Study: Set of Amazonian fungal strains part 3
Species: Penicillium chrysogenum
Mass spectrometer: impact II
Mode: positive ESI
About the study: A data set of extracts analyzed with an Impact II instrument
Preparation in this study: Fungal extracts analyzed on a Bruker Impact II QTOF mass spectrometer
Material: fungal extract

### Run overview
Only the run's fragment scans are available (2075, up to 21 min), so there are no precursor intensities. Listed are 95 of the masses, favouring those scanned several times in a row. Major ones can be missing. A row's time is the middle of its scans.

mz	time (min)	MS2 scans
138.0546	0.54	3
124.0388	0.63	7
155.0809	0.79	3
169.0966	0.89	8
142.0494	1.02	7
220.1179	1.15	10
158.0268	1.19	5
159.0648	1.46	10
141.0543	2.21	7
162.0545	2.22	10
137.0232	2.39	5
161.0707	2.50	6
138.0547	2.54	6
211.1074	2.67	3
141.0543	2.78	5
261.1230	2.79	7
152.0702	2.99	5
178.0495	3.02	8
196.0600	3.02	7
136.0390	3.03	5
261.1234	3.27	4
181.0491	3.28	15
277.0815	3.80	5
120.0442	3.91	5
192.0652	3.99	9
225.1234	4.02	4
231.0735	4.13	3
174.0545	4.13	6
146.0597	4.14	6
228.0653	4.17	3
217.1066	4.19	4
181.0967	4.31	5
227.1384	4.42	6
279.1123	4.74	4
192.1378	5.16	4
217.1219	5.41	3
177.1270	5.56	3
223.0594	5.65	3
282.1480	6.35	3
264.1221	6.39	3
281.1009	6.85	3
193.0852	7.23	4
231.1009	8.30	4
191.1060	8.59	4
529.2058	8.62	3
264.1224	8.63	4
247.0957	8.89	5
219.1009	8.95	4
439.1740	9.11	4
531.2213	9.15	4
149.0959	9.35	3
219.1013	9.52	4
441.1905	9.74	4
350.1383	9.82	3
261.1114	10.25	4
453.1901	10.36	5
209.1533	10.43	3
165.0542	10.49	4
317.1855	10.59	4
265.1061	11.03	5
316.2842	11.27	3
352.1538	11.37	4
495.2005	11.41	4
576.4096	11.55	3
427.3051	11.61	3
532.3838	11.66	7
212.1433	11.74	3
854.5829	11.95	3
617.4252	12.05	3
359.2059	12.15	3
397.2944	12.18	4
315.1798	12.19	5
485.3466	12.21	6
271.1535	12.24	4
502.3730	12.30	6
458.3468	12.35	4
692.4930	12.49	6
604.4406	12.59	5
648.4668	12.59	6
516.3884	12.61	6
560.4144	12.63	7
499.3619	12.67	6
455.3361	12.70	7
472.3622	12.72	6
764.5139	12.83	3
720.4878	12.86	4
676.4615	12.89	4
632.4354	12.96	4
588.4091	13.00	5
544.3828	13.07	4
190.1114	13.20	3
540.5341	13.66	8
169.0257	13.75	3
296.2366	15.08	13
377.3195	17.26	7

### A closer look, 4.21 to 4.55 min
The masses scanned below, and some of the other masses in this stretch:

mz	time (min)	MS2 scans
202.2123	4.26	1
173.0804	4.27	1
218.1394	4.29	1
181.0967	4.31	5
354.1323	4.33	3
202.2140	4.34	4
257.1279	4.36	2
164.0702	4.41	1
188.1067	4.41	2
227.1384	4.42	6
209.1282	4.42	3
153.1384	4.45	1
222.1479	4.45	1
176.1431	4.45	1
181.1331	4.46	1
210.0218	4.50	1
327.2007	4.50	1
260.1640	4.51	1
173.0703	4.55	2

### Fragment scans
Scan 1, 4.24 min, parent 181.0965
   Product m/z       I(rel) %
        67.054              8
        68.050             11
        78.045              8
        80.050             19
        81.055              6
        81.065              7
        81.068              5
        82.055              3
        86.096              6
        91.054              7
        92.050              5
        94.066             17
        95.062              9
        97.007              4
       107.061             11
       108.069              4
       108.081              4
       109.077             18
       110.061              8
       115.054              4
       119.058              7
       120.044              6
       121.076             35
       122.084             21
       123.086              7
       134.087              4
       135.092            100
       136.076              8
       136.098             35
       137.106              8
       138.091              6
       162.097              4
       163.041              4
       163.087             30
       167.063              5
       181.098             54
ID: The ion is C9H13N2O2+. Estimated probability 1.00. Class: Diazines.
Assigned peaks:
  67.054 C5H7+ (loss of C4H6N2O2)
  68.050 C4H6N+ (loss of C5H7NO2)
  80.050 C5H6N+ (loss of C4H7NO2)
  91.054 C7H7+ (loss of C2H6N2O2)
  92.050 C6H6N+ (loss of C3H7NO2)
  107.061 C6H7N2+ (loss of C3H6O2)
  108.081 C7H10N+ (loss of C2H3NO2)
  109.077 C6H9N2+ (loss of C3H4O2)
  110.061 C6H8NO+ (loss of C3H5NO)
  120.044 C7H6NO+ (loss of C2H7NO)
  121.076 C7H9N2+ (loss of C2H4O2)
  122.084 C7H10N2+•
  135.092 C8H11N2+ (loss of CH2O2)
  136.076 C8H10NO+ (loss of CH3NO)
  138.091 C8H12NO+ (loss of HNCO)
  163.087 C9H11N2O+ (loss of H2O)
  181.098 precursor

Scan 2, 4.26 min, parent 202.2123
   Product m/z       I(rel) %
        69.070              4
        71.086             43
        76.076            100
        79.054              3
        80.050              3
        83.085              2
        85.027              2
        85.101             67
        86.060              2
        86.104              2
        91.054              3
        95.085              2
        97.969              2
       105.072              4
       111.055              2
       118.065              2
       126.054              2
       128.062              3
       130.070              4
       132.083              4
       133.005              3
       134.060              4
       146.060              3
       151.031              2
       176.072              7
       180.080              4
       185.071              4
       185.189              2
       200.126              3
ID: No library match. No confident formula.

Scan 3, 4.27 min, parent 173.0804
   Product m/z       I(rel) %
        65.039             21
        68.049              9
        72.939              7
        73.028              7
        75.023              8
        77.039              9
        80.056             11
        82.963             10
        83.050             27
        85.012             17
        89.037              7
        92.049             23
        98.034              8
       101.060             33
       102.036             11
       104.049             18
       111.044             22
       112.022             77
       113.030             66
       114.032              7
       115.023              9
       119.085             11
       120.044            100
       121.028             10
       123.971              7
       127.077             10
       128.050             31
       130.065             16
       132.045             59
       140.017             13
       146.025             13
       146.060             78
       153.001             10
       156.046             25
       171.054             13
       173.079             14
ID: Tentative composition C8H13O4+. Some main peaks are unassigned, so the spectrum may be mixed.

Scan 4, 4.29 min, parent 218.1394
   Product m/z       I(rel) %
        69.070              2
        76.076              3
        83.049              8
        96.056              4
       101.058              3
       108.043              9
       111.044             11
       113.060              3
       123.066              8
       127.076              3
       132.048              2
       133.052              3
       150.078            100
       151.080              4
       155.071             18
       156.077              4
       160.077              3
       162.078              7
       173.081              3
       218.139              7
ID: Ion C11H16N5+, likely [M+H]+ of C11H15N5; structure open. Estimated probability 0.95.
Assigned peaks:
  123.066 C5H7N4+ (loss of C6H9N)
  150.078 C6H8N5+ (loss of C5H8)
  162.078 C7H8N5+ (loss of C4H8)
  218.139 precursor
Chance of each structure for C11H15N5 [M+H]+:
  N6-Cyclopentyl-9-methyladenine, Cn1cnc2c(NC3CCCC3)ncnc21, p=43%
  not listed, p=57%

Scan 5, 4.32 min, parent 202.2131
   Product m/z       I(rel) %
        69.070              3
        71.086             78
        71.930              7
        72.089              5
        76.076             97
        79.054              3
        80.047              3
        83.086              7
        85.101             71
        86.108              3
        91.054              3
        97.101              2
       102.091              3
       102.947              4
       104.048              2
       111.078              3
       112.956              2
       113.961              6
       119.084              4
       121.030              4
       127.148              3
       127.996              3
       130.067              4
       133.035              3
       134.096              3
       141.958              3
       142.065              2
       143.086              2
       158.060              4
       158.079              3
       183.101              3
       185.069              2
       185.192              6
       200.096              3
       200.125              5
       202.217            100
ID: Ion C12H28NO+, likely [M+H]+ of C12H27NO; structure open. Estimated probability 0.85.
Assigned peaks:
  71.086 C5H11+ (loss of C7H17NO)
  76.076 C3H10NO+ (loss of C9H18)
  83.086 C6H11+
  85.101 C6H13+ (loss of C6H15NO)
  202.217 precursor

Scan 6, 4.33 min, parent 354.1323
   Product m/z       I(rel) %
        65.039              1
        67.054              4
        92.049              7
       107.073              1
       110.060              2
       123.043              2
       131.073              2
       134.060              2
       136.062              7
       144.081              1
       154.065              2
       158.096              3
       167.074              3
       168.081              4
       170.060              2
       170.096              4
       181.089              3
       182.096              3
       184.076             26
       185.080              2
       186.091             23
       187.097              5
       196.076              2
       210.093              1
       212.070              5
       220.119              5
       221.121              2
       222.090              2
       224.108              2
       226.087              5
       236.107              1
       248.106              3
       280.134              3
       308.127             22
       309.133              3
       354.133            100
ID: Level 4: C20H20NO5+.
Assigned peaks:
  65.039 C5H5+
  67.054 C5H7+
  92.049 C6H6N+
  110.060 C6H8NO+
  134.060 C8H8NO+
  144.081 C10H10N+
  154.065 C11H8N+
  158.096 C11H12N+ (loss of C9H8O5)
  168.081 C12H10N+ (loss of C8H10O5)
  170.060 C11H8NO+ (loss of C9H12O4)
  170.096 C12H12N+ (loss of C8H8O5)
  181.089 C13H11N+•
  182.096 C13H12N+ (loss of C7H8O5)
  184.076 C12H10NO+ (loss of C8H10O4)
  186.091 C12H12NO+ (loss of C8H8O4)
  196.076 C13H10NO+ (loss of C7H10O4)
  212.070 C13H10NO2+ (loss of C7H10O3)
  224.108 C15H14NO+ (loss of C5H6O4)
  226.087 C14H12NO2+ (loss of C6H8O3)
  236.107 C16H14NO+ (loss of C4H6O4)
  248.106 C17H14NO+ (loss of C3H6O4)
  280.134 C18H18NO2+ (loss of C2H2O3)
  308.127 C19H18NO3+ (loss of CH2O2)
  354.133 precursor

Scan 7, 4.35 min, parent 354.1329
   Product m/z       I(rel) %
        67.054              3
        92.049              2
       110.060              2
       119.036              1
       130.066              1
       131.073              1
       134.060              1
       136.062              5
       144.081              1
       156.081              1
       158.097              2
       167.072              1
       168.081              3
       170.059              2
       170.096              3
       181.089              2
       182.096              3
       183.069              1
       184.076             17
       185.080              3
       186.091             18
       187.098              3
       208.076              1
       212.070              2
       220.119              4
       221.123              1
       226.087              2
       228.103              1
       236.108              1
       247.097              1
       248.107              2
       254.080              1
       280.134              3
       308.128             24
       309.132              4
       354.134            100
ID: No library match. No confident formula. Precursor loses CH2O2 to 308.128, C2H2O3 to 280.134. Low-mass fragments fit 158.097 C11H12N+, 130.066 C9H8N+, 110.060 C6H8NO+, 92.049 C6H6N+, 67.054 C5H7+.

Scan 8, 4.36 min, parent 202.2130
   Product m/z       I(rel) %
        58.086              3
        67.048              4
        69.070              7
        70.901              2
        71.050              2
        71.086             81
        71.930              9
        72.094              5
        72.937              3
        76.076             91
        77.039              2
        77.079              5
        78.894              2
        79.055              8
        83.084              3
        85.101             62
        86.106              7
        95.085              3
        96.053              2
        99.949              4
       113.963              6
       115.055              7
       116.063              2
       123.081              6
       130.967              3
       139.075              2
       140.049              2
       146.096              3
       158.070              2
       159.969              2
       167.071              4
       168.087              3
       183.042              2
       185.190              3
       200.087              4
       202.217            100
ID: Ion C12H28NO+, likely [M+H]+ of C12H27NO; structure open. Estimated probability 0.85.
Assigned peaks:
  69.070 C5H9+
  71.086 C5H11+ (loss of C7H17NO)
  76.076 C3H10NO+ (loss of C9H18)
  85.101 C6H13+ (loss of C6H15NO)
  202.217 precursor

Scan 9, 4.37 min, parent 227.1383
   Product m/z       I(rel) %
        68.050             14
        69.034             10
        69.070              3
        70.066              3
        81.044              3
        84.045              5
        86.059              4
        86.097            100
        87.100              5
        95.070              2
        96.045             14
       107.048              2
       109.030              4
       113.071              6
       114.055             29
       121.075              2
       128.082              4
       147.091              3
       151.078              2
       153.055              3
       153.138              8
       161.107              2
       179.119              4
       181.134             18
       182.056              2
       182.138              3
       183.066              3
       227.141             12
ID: Ion C11H19N2O3+, likely [M+H]+ of C11H18N2O3; structure open. Estimated probability 0.89.
Assigned peaks:
  68.050 C4H6N+ (loss of C7H13NO3)
  69.034 C4H5O+ (loss of C7H14N2O2)
  84.045 C4H6NO+ (loss of C7H13NO2)
  86.059 C4H8NO+ (loss of C7H11NO2)
  86.097 C5H12N+ (loss of C6H7NO3)
  96.045 C5H6NO+ (loss of C6H13NO2)
  113.071 C5H9N2O+ (loss of C6H10O2)
  114.055 C5H8NO2+ (loss of C6H11NO)
  153.138 C9H17N2+ (loss of C2H2O3)
  179.119 C10H15N2O+ (loss of CH4O2)
  181.134 C10H17N2O+ (loss of CH2O2)
  227.141 precursor
Chance of each structure for C11H18N2O3 [M+H]+:
  CC(C)CC1NC(=O)C2C(O)CCN2C1=O, p=6%
  CCC(C)C1NC(=O)C2C(O)CCN2C1=O, p=6%
  CC(C)CC1N=C(O)C2CCC(O)N2C1=O, p=5%
  Staphyloamide A, CCC(C)C1NC(=O)C2(O)CCCN2C1=O, p=4%
  not listed, p=79%

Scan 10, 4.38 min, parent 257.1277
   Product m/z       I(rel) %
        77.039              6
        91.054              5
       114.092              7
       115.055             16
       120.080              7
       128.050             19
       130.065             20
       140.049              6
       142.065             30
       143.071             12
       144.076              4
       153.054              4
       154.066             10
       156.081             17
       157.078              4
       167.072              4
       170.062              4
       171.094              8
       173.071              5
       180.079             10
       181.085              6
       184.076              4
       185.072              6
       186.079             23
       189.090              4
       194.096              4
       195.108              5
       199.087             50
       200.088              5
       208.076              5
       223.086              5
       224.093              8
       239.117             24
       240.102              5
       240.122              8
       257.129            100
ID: The ion is C15H17N2O2+. Estimated probability 0.98.
Assigned peaks:
  77.039 C6H5+ (loss of C9H12N2O2)
  91.054 C7H7+ (loss of C8H10N2O2)
  114.092 C6H12NO+ (loss of C9H5NO)
  115.055 C9H7+ (loss of C6H10N2O2)
  120.080 C8H10N+ (loss of C7H7NO2)
  128.050 C9H6N+ (loss of C6H11NO2)
  130.065 C9H8N+ (loss of C6H9NO2)
  140.049 C10H6N+ (loss of C5H11NO2)
  142.065 C10H8N+ (loss of C5H9NO2)
  154.066 C11H8N+ (loss of C4H9NO2)
  156.081 C11H10N+ (loss of C4H7NO2)
  173.071 C10H9N2O+ (loss of C5H8O)
  184.076 C12H10NO+ (loss of C3H7NO)
  185.072 C11H9N2O+ (loss of C4H8O)
  186.079 C11H10N2O+•
  194.096 C14H12N+ (loss of CH5NO2)
  199.087 C12H11N2O+ (loss of C3H6O)
  208.076 C14H10NO+
  223.086 C14H11N2O+
  224.093 C14H12N2O+•
  239.117 C15H15N2O+ (loss of H2O)
  240.102 C15H14NO2+ (loss of NH3)
  257.129 precursor

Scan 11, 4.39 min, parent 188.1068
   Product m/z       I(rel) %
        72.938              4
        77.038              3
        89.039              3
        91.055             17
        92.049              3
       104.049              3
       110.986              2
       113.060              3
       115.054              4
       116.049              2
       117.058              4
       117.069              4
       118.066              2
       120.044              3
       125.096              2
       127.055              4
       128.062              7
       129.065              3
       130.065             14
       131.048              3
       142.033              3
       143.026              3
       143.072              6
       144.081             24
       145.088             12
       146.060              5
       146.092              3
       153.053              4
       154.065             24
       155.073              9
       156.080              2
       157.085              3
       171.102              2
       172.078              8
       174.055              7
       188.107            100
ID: The ion is C12H14NO+. Estimated probability 1.00.
Assigned peaks:
  77.038 C6H5+ (loss of C6H9NO)
  89.039 C7H5+ (loss of C5H9NO)
  91.055 C7H7+ (loss of C5H7NO)
  92.049 C6H6N+ (loss of C6H8O)
  104.049 C7H6N+ (loss of C5H8O)
  115.054 C9H7+ (loss of C3H7NO)
  116.049 C8H6N+ (loss of C4H8O)
  117.058 C8H7N+•
  117.069 C9H9+ (loss of C3H5NO)
  118.066 C8H8N+ (loss of C4H6O)
  120.044 C7H6NO+ (loss of C5H8)
  128.062 C10H8+•
  130.065 C9H8N+ (loss of C3H6O)
  143.072 C10H9N+•
  144.081 C10H10N+ (loss of C2H4O)
  146.060 C9H8NO+ (loss of C3H6)
  154.065 C11H8N+
  155.073 C11H9N+•
  156.080 C11H10N+ (loss of CH4O)
  188.107 precursor

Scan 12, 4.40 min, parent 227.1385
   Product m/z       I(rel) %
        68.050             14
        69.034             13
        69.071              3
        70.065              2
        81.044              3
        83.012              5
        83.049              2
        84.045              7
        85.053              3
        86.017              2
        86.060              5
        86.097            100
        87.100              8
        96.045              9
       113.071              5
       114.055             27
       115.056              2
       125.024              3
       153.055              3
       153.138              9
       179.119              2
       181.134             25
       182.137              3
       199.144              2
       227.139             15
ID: Ion C11H19N2O3+, likely [M+H]+ of C11H18N2O3; structure open. Estimated probability 0.90. Class: Carboxylic acids and derivatives.
Assigned peaks:
  68.050 C4H6N+ (loss of C7H13NO3)
  69.034 C4H5O+ (loss of C7H14N2O2)
  83.012 C4H3O2+ (loss of C7H16N2O)
  84.045 C4H6NO+ (loss of C7H13NO2)
  86.060 C4H8NO+ (loss of C7H11NO2)
  86.097 C5H12N+ (loss of C6H7NO3)
  96.045 C5H6NO+ (loss of C6H13NO2)
  113.071 C5H9N2O+ (loss of C6H10O2)
  114.055 C5H8NO2+ (loss of C6H11NO)
  153.138 C9H17N2+ (loss of C2H2O3)
  181.134 C10H17N2O+ (loss of CH2O2)
  227.139 precursor
Chance of each structure for C11H18N2O3 [M+H]+:
  CC(C)CC1NC(=O)C2C(O)CCN2C1=O, p=6%
  CCC(C)C1NC(=O)C2C(O)CCN2C1=O, p=6%
  CC(C)CC1N=C(O)C2CCC(O)N2C1=O, p=5%
  Staphyloamide A, CCC(C)C1NC(=O)C2(O)CCCN2C1=O, p=4%
  not listed, p=79%

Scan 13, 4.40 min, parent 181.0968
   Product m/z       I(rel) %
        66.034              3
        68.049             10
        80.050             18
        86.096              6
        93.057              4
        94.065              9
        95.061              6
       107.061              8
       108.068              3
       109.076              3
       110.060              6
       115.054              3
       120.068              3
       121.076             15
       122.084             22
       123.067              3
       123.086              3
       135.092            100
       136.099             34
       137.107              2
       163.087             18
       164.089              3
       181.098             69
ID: The ion is C9H13N2O2+. Estimated probability 1.00.
Assigned peaks:
  68.049 C4H6N+ (loss of C5H7NO2)
  80.050 C5H6N+ (loss of C4H7NO2)
  94.065 C6H8N+ (loss of C3H5NO2)
  95.061 C5H7N2+ (loss of C4H6O2)
  107.061 C6H7N2+ (loss of C3H6O2)
  110.060 C6H8NO+ (loss of C3H5NO)
  121.076 C7H9N2+ (loss of C2H4O2)
  122.084 C7H10N2+•
  135.092 C8H11N2+ (loss of CH2O2)
  136.099 C8H12N2+•
  163.087 C9H11N2O+ (loss of H2O)
  181.098 precursor

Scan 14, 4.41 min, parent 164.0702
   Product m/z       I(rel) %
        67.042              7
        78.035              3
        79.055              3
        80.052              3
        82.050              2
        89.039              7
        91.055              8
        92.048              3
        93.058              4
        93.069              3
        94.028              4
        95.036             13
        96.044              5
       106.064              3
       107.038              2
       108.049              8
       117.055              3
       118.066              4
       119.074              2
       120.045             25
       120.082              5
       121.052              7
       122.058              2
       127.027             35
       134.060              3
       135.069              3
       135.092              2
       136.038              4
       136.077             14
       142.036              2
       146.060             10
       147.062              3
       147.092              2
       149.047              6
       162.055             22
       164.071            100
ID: The ion is C9H10NO2+. Estimated probability 0.95.
Assigned peaks:
  78.035 C5H4N+ (loss of C4H6O2)
  79.055 C6H7+ (loss of C3H3NO2)
  89.039 C7H5+ (loss of C2H5NO2)
  91.055 C7H7+ (loss of C2H3NO2)
  93.058 C6H7N+•
  93.069 C7H9+ (loss of C2HNO2)
  94.028 C5H4NO+ (loss of C4H6O)
  95.036 C5H5NO+•
  96.044 C5H6NO+ (loss of C4H4O)
  118.066 C8H8N+ (loss of CH2O2)
  120.045 C7H6NO+ (loss of C2H4O)
  120.082 C8H10N+ (loss of CO2)
  121.052 C7H7NO+•
  134.060 C8H8NO+ (loss of CH2O)
  136.077 C8H10NO+ (loss of CO)
  146.060 C9H8NO+ (loss of H2O)
  149.047 C8H7NO2+•
  164.071 precursor

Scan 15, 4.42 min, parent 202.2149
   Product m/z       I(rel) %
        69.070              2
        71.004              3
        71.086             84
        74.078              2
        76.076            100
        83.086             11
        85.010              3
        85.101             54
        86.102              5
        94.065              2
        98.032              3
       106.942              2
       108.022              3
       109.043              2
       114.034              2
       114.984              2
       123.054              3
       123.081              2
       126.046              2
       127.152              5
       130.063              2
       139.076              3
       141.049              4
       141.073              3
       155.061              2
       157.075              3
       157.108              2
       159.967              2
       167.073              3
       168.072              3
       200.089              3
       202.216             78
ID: Ion C12H28NO+, likely [M+H]+ of C12H27NO; structure open. Estimated probability 0.94.
Assigned peaks:
  71.086 C5H11+ (loss of C7H17NO)
  76.076 C3H10NO+ (loss of C9H18)
  83.086 C6H11+
  85.101 C6H13+ (loss of C6H15NO)
  202.216 precursor

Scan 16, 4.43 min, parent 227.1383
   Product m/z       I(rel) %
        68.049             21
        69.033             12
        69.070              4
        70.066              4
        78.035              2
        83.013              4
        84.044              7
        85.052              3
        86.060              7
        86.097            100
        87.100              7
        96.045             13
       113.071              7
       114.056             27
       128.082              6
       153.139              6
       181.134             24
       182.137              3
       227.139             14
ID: Ion C11H19N2O3+, likely [M+H]+ of C11H18N2O3; structure open. Estimated probability 0.90.
Assigned peaks:
  68.049 C4H6N+ (loss of C7H13NO3)
  69.033 C4H5O+ (loss of C7H14N2O2)
  70.066 C4H8N+ (loss of C7H11NO3)
  84.044 C4H6NO+ (loss of C7H13NO2)
  86.060 C4H8NO+ (loss of C7H11NO2)
  86.097 C5H12N+ (loss of C6H7NO3)
  96.045 C5H6NO+ (loss of C6H13NO2)
  113.071 C5H9N2O+ (loss of C6H10O2)
  114.056 C5H8NO2+ (loss of C6H11NO)
  153.139 C9H17N2+ (loss of C2H2O3)
  181.134 C10H17N2O+ (loss of CH2O2)
  227.139 precursor
Chance of each structure for C11H18N2O3 [M+H]+:
  CC(C)CC1NC(=O)C2C(O)CCN2C1=O, p=6%
  CCC(C)C1NC(=O)C2C(O)CCN2C1=O, p=6%
  CC(C)CC1N=C(O)C2CCC(O)N2C1=O, p=5%
  Staphyloamide A, CCC(C)C1NC(=O)C2(O)CCCN2C1=O, p=4%
  not listed, p=79%

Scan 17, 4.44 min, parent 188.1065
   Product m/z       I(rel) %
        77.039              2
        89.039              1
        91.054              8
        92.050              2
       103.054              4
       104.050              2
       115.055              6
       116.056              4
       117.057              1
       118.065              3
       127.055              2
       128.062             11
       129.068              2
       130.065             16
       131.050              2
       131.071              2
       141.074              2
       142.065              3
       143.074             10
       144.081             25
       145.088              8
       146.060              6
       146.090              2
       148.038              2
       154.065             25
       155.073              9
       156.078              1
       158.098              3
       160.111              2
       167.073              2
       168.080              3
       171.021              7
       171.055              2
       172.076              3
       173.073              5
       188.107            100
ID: The ion is C12H14NO+. Estimated probability 1.00.
Assigned peaks:
  77.039 C6H5+ (loss of C6H9NO)
  89.039 C7H5+ (loss of C5H9NO)
  91.054 C7H7+ (loss of C5H7NO)
  92.050 C6H6N+ (loss of C6H8O)
  103.054 C8H7+ (loss of C4H7NO)
  104.050 C7H6N+ (loss of C5H8O)
  115.055 C9H7+ (loss of C3H7NO)
  118.065 C8H8N+ (loss of C4H6O)
  127.055 C10H7+ (loss of C2H7NO)
  128.062 C10H8+•
  130.065 C9H8N+ (loss of C3H6O)
  131.050 C9H7O+ (loss of C3H7N)
  142.065 C10H8N+ (loss of C2H6O)
  143.074 C10H9N+•
  144.081 C10H10N+ (loss of C2H4O)
  145.088 C10H11N+•
  146.060 C9H8NO+ (loss of C3H6)
  154.065 C11H8N+
  155.073 C11H9N+•
  172.076 C11H10NO+ (loss of CH4)
  188.107 precursor

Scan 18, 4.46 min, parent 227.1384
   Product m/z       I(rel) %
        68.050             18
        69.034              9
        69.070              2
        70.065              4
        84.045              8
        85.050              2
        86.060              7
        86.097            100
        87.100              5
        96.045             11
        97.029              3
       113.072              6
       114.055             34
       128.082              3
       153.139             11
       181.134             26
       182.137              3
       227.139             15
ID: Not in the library, but it fragments like Isoleucylglutamate (CCC(C)C(N)C(=O)NC(CCC(=O)O)C(=O)O) offset by -34.0055 = -H2O2. So [M+H]+ of C11H18N2O3. The formula is firmer than the structure.
Assigned peaks:
  68.050 C4H6N+ (loss of C7H13NO3)
  70.065 C4H8N+ (loss of C7H11NO3)
  84.045 C4H6NO+ (loss of C7H13NO2)
  86.060 C4H8NO+ (loss of C7H11NO2)
  86.097 C5H12N+ (loss of C6H7NO3)
  96.045 C5H6NO+ (loss of C6H13NO2)
  114.055 C5H8NO2+ (loss of C6H11NO)
  181.134 C10H17N2O+ (loss of CH2O2)
  227.139 precursor

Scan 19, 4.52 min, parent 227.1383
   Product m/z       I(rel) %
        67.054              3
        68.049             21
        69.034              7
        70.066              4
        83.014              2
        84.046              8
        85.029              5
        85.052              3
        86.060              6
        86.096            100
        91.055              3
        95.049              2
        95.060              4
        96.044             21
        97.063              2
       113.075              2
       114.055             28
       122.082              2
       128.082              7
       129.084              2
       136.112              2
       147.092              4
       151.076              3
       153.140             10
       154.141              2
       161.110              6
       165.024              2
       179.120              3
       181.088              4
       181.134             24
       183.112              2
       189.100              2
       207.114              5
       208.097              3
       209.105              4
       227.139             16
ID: Ion C11H19N2O3+, likely [M+H]+ of C11H18N2O3; structure open. Estimated probability 0.88.
Assigned peaks:
  68.049 C4H6N+ (loss of C7H13NO3)
  69.034 C4H5O+ (loss of C7H14N2O2)
  70.066 C4H8N+ (loss of C7H11NO3)
  85.029 C4H5O2+ (loss of C7H14N2O)
  86.060 C4H8NO+ (loss of C7H11NO2)
  86.096 C5H12N+ (loss of C6H7NO3)
  96.044 C5H6NO+ (loss of C6H13NO2)
  114.055 C5H8NO2+ (loss of C6H11NO)
  147.092 C9H11N2+
  181.134 C10H17N2O+ (loss of CH2O2)
  227.139 precursor
Chance of each structure for C11H18N2O3 [M+H]+:
  CC(C)CC1NC(=O)C2C(O)CCN2C1=O, p=6%
  CCC(C)C1NC(=O)C2C(O)CCN2C1=O, p=6%
  CC(C)CC1N=C(O)C2CCC(O)N2C1=O, p=5%
  Staphyloamide A, CCC(C)C1NC(=O)C2(O)CCCN2C1=O, p=4%
  not listed, p=79%

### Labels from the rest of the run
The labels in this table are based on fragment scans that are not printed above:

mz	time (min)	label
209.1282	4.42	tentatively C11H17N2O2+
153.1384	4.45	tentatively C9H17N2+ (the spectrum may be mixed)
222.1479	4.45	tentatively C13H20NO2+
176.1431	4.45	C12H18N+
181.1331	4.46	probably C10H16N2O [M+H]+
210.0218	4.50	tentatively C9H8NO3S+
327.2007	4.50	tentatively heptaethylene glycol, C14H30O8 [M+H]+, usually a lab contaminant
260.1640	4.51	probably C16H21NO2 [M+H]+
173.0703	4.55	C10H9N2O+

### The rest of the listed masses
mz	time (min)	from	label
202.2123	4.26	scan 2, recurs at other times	no label (perhaps background, or a peak's tail)
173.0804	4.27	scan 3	tentatively C8H13O4+ (the spectrum may be mixed)
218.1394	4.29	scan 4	probably C11H15N5 [M+H]+
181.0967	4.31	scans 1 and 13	C9H13N2O2+
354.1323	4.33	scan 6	C20H20NO5+
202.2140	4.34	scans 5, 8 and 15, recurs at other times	probably C12H27NO [M+H]+ (perhaps background, or a peak's tail)
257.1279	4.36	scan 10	C15H17N2O2+
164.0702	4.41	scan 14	C9H10NO2+
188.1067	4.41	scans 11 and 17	C12H14NO+
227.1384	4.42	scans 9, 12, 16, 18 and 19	probably C11H18N2O3 [M+H]+